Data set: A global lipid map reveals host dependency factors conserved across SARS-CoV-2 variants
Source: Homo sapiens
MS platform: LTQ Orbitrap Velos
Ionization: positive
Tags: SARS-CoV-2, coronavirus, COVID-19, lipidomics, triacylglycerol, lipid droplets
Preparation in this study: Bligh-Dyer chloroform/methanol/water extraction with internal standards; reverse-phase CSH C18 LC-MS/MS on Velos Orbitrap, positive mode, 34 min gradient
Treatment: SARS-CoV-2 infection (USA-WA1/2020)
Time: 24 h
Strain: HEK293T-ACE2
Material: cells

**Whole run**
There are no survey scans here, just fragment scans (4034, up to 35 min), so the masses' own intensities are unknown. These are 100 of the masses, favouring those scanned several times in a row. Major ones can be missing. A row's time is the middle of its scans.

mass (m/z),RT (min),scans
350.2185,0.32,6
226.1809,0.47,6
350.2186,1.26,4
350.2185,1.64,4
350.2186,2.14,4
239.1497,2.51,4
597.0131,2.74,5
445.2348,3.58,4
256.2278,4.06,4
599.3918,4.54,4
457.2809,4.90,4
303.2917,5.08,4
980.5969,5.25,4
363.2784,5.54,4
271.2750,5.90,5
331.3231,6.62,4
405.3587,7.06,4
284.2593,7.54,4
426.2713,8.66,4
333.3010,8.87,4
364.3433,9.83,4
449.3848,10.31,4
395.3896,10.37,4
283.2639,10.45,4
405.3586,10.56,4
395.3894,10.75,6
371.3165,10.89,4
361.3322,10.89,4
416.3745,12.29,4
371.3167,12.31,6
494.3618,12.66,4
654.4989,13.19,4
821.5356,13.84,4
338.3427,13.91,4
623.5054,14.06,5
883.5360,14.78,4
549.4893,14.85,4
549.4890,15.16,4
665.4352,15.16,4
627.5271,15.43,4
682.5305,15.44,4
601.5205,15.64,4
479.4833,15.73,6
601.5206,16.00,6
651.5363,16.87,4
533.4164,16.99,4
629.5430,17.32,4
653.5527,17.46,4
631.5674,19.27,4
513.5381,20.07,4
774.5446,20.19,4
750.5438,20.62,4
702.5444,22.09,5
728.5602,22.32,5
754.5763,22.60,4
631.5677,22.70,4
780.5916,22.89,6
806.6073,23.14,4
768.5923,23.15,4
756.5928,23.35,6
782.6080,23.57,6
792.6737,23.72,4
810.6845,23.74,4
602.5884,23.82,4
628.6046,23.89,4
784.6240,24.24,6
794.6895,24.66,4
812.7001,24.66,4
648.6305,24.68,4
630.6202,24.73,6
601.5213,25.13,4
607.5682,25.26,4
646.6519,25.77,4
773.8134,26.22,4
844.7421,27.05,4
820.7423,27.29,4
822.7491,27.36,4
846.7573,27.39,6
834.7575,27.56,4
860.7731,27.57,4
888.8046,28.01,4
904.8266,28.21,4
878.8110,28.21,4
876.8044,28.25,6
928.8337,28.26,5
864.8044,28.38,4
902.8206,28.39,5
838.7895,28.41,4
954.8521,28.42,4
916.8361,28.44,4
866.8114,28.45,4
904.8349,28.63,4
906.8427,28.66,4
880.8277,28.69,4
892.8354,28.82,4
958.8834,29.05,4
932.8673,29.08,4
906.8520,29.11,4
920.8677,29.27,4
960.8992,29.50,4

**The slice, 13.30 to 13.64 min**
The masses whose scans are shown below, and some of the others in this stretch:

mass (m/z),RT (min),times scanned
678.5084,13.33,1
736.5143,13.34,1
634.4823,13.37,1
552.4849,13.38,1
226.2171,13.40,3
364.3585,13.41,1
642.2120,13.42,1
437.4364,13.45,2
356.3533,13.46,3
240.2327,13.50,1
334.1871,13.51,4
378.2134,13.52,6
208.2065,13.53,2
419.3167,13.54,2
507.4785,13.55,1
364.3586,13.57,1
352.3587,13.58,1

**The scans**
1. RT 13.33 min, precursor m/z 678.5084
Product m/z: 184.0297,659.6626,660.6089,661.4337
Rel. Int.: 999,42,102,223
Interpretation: Composition C36H73NO8P+; not identified further. Estimated probability 0.99. Class: Glycerophospholipids.
Peak formulas, by exact mass:
  184.0297 = C8H9O3P+•

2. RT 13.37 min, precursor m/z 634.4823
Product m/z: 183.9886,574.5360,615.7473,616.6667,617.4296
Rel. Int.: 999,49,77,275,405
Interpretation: Ion formula probably C34H69NO7P+.

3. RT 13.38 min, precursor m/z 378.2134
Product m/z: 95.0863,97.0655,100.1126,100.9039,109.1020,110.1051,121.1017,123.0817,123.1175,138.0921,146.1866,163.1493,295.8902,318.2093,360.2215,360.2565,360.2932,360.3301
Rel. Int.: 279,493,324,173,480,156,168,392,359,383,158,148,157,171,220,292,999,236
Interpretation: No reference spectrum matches. No confident formula. Low-mass fragments fit 163.1493 C12H19+, 138.0921 C8H12NO+, 123.1175 C9H15+, 121.1017 C9H13+, 109.1020 C8H13+, 100.1126 C6H14N+, 97.0655 C6H9O+, 95.0863 C7H11+.

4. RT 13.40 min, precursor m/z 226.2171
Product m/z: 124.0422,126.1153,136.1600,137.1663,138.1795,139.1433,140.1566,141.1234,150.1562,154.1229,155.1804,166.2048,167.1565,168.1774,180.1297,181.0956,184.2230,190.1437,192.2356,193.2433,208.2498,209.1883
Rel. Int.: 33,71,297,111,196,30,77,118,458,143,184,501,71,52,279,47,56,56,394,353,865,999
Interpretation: Ion formula probably C14H28NO+. Much of the strong signal is not assigned to this ion.

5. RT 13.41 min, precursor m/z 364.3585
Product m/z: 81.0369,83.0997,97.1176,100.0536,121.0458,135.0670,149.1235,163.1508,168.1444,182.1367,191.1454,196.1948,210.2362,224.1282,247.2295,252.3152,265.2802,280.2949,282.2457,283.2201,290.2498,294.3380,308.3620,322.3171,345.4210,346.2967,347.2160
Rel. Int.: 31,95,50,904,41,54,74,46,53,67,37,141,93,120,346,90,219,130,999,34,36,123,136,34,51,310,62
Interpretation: Ion formula probably C24H46NO+. This scan alone may not settle the call. Much of the strong signal is not assigned to this ion.

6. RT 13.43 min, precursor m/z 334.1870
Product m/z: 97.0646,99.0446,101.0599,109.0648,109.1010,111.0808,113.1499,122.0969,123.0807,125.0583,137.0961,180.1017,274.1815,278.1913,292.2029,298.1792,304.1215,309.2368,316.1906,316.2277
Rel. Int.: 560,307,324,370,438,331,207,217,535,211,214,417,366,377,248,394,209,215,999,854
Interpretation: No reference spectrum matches. No confident formula. Low-mass fragments fit 123.0807 C8H11O+, 122.0969 C8H12N+, 111.0808 C7H11O+, 109.1010 C8H13+, 101.0599 C5H9O2+, 99.0446 C5H7O2+.

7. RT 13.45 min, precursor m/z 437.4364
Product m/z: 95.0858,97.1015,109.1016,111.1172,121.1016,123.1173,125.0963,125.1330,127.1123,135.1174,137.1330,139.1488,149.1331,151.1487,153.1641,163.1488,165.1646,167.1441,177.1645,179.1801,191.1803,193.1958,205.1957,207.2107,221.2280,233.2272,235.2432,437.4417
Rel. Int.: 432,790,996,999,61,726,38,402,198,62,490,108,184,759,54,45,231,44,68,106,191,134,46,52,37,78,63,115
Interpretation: Ion C29H57O2+, likely [M+H]+ of C29H56O2; structure open. Estimated probability 0.86.
Peak formulas, by exact mass:
  95.0858 = C7H11+
  97.1015 = C7H13+
  109.1016 = C8H13+
  111.1172 = C8H15+
  121.1016 = C9H13+
  123.1173 = C9H15+
  125.1330 = C9H17+
  127.1123 = C8H15O+
  135.1174 = C10H15+
  137.1330 = C10H17+
  139.1488 = C10H19+
  149.1331 = C11H17+
  151.1487 = C11H19+
  153.1641 = C11H21+
  163.1488 = C12H19+
  165.1646 = C12H21+
  167.1441 = C11H19O+
  177.1645 = C13H21+
  179.1801 = C13H23+
  191.1803 = C14H23+
  193.1958 = C14H25+
  205.1957 = C15H25+
  207.2107 = C15H27+
  233.2272 = C17H29+
  235.2432 = C17H31+
  437.4417 = C29H57O2+ (precursor)

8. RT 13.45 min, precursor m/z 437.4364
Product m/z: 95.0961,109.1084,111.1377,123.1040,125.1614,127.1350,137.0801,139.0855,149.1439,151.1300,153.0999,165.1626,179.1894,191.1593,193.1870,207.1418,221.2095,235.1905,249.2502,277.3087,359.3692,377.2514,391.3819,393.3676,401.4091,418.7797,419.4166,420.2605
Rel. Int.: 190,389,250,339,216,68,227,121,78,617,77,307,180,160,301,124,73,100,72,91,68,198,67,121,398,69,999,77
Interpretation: Composition C29H57O2+; not identified further. This scan alone may not settle the call. Much of the strong signal is not assigned to this ion.

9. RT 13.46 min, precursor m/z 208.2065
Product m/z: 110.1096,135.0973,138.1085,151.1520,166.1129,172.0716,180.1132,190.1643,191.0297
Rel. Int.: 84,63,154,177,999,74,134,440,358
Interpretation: Ion formula probably C14H26N+. Much of the strong signal is not assigned to this ion.

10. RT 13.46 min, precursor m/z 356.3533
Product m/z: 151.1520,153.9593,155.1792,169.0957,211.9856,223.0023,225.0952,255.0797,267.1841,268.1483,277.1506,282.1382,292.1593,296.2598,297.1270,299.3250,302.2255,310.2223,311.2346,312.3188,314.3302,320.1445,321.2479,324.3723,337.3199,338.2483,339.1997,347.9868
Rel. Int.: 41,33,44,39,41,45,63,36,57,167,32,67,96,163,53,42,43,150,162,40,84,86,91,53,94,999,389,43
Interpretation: Ion formula probably C22H46NO2+. Much of the strong signal is not assigned to this ion.

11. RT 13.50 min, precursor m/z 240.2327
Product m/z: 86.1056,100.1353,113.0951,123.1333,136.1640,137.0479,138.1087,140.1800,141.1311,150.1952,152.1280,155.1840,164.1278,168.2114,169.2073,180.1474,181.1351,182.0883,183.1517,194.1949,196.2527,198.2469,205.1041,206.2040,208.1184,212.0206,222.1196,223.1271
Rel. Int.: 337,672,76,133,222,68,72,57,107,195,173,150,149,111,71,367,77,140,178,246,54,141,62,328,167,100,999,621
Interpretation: Ion formula probably C15H30NO+. Much of the strong signal is not assigned to this ion.

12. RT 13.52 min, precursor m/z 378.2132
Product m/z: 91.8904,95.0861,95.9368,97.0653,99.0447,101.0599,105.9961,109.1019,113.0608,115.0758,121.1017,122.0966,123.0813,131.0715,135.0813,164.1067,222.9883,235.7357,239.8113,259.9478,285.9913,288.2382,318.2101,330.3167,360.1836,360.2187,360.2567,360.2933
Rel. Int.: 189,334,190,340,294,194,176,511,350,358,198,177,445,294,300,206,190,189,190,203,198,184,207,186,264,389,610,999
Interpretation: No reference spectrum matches. No confident formula. Low-mass fragments fit 135.0813 C9H11O+, 131.0715 C6H11O3+, 123.0813 C8H11O+, 122.0966 C8H12N+, 121.1017 C9H13+, 115.0758 C6H11O2+, 113.0608 C6H9O2+, 109.1019 C8H13+, 101.0599 C5H9O2+, 99.0447 C5H7O2+, 97.0653 C6H9O+, 95.0861 C7H11+.

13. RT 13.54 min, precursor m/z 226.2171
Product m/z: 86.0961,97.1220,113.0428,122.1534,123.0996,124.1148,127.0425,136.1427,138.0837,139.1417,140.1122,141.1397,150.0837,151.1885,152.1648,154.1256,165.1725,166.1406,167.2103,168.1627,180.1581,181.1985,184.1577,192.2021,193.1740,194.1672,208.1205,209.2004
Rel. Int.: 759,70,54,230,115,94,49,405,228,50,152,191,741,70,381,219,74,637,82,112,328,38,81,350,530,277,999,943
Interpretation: Ion formula probably C14H28NO+. Much of the strong signal is not assigned to this ion.

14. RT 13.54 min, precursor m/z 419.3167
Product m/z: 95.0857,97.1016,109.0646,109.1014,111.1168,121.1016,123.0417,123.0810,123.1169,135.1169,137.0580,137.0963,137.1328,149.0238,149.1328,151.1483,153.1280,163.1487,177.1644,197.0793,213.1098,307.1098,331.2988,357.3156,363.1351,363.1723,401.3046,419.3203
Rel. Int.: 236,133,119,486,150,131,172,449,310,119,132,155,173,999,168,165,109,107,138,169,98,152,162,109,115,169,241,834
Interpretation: Composition C26H43O4+; not identified further. Estimated probability 0.99.
Peak formulas, by exact mass:
  95.0857 = C7H11+
  97.1016 = C7H13+
  109.0646 = C7H9O+
  109.1014 = C8H13+
  111.1168 = C8H15+
  121.1016 = C9H13+
  123.0810 = C8H11O+
  123.1169 = C9H15+
  135.1169 = C10H15+
  137.0963 = C9H13O+
  137.1328 = C10H17+
  149.0238 = C8H5O3+
  149.1328 = C11H17+
  151.1483 = C11H19+
  153.1280 = C10H17O+
  163.1487 = C12H19+
  177.1644 = C13H21+
  357.3156 = C25H41O+
  419.3203 = C26H43O4+ (precursor)

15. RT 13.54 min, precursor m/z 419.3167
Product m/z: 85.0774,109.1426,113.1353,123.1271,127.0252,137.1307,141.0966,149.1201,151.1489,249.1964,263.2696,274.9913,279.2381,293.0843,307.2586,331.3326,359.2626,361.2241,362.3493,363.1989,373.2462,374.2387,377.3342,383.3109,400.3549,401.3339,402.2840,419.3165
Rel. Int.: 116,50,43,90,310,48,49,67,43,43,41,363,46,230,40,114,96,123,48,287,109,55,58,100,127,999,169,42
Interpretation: Composition C26H43O4+; not identified further. This scan alone may not settle the call. Much of the strong signal is not assigned to this ion.

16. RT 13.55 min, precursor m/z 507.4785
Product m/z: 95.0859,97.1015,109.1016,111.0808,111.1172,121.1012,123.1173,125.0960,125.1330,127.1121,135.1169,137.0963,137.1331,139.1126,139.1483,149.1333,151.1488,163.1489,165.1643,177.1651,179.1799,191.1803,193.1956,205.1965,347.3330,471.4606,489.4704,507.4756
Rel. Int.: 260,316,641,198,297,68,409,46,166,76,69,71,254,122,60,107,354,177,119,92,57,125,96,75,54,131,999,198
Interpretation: Composition C33H63O3+; not identified further. Estimated probability 0.98.
Peak formulas, by exact mass:
  95.0859 = C7H11+
  97.1015 = C7H13+
  109.1016 = C8H13+
  111.0808 = C7H11O+
  111.1172 = C8H15+
  121.1012 = C9H13+
  123.1173 = C9H15+
  125.0960 = C8H13O+
  125.1330 = C9H17+
  127.1121 = C8H15O+
  135.1169 = C10H15+
  137.0963 = C9H13O+
  137.1331 = C10H17+
  139.1126 = C9H15O+
  139.1483 = C10H19+
  149.1333 = C11H17+
  151.1488 = C11H19+
  163.1489 = C12H19+
  165.1643 = C12H21+
  177.1651 = C13H21+
  179.1799 = C13H23+
  191.1803 = C14H23+
  193.1956 = C14H25+
  205.1965 = C15H25+
  347.3330 = C24H43O+
  489.4704 = C33H61O2+
  507.4756 = C33H63O3+ (precursor)

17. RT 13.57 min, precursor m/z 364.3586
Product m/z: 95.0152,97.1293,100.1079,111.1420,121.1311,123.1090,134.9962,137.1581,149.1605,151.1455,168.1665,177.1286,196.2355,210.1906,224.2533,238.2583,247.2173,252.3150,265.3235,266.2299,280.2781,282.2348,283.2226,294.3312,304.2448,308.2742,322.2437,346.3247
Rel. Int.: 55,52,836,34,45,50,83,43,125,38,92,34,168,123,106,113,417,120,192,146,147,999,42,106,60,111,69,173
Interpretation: Ion formula probably C24H46NO+. This scan alone may not settle the call. Much of the strong signal is not assigned to this ion.

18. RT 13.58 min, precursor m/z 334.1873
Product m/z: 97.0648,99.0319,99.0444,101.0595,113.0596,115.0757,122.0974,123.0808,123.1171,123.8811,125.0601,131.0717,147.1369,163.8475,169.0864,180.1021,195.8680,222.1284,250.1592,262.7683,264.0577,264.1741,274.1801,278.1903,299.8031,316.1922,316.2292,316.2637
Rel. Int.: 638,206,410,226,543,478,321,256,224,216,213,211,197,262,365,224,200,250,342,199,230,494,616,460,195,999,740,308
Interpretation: Ion formula probably C15H28NO7+. This spectrum alone may not be enough to confirm it.

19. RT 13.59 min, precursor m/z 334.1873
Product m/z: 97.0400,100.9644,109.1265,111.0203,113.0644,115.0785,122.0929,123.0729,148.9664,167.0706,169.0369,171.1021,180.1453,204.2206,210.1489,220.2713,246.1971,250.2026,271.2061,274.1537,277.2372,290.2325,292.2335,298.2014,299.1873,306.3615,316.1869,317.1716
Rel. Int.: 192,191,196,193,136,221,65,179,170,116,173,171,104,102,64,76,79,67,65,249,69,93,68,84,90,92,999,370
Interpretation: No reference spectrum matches. No confident formula. Low-mass fragments fit 171.1021 C9H15O3+, 97.0400 C4H5N2O+.

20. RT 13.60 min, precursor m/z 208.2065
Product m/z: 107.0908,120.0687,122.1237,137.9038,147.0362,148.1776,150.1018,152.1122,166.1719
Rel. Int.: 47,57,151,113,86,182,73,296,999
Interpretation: Composition C14H26N+; not identified further. Estimated probability 0.96.

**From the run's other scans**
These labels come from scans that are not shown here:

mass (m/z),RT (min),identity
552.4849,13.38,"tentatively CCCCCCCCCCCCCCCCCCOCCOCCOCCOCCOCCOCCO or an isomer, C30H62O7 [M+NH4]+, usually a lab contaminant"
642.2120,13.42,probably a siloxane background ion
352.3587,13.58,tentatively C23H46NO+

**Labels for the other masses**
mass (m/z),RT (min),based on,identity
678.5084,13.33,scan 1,C36H73NO8P+
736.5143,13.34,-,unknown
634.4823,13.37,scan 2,tentatively C34H69NO7P+
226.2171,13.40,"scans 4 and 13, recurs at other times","tentatively C14H28NO+ (the spectrum may be mixed) (perhaps background, or a peak's tail)"
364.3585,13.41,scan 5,tentatively C24H46NO+ (the spectrum may be mixed)
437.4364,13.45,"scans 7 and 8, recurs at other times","probably C29H56O2 [M+H]+ (perhaps background, or a peak's tail)"
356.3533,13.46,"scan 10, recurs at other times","tentatively C22H46NO2+ (the spectrum may be mixed) (perhaps background, or a peak's tail)"
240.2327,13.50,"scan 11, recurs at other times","tentatively C15H30NO+ (the spectrum may be mixed) (perhaps background, or a peak's tail)"
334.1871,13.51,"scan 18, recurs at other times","tentatively C15H28NO7+ (perhaps background, or a peak's tail)"
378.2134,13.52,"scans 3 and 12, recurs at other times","unknown (perhaps background, or a peak's tail)"
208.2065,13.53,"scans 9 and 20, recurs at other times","tentatively C14H26N+ (the spectrum may be mixed) (perhaps background, or a peak's tail)"
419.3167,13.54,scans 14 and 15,C26H43O4+
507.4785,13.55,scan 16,C33H63O3+
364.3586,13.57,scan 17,tentatively C24H46NO+ (the spectrum may be mixed)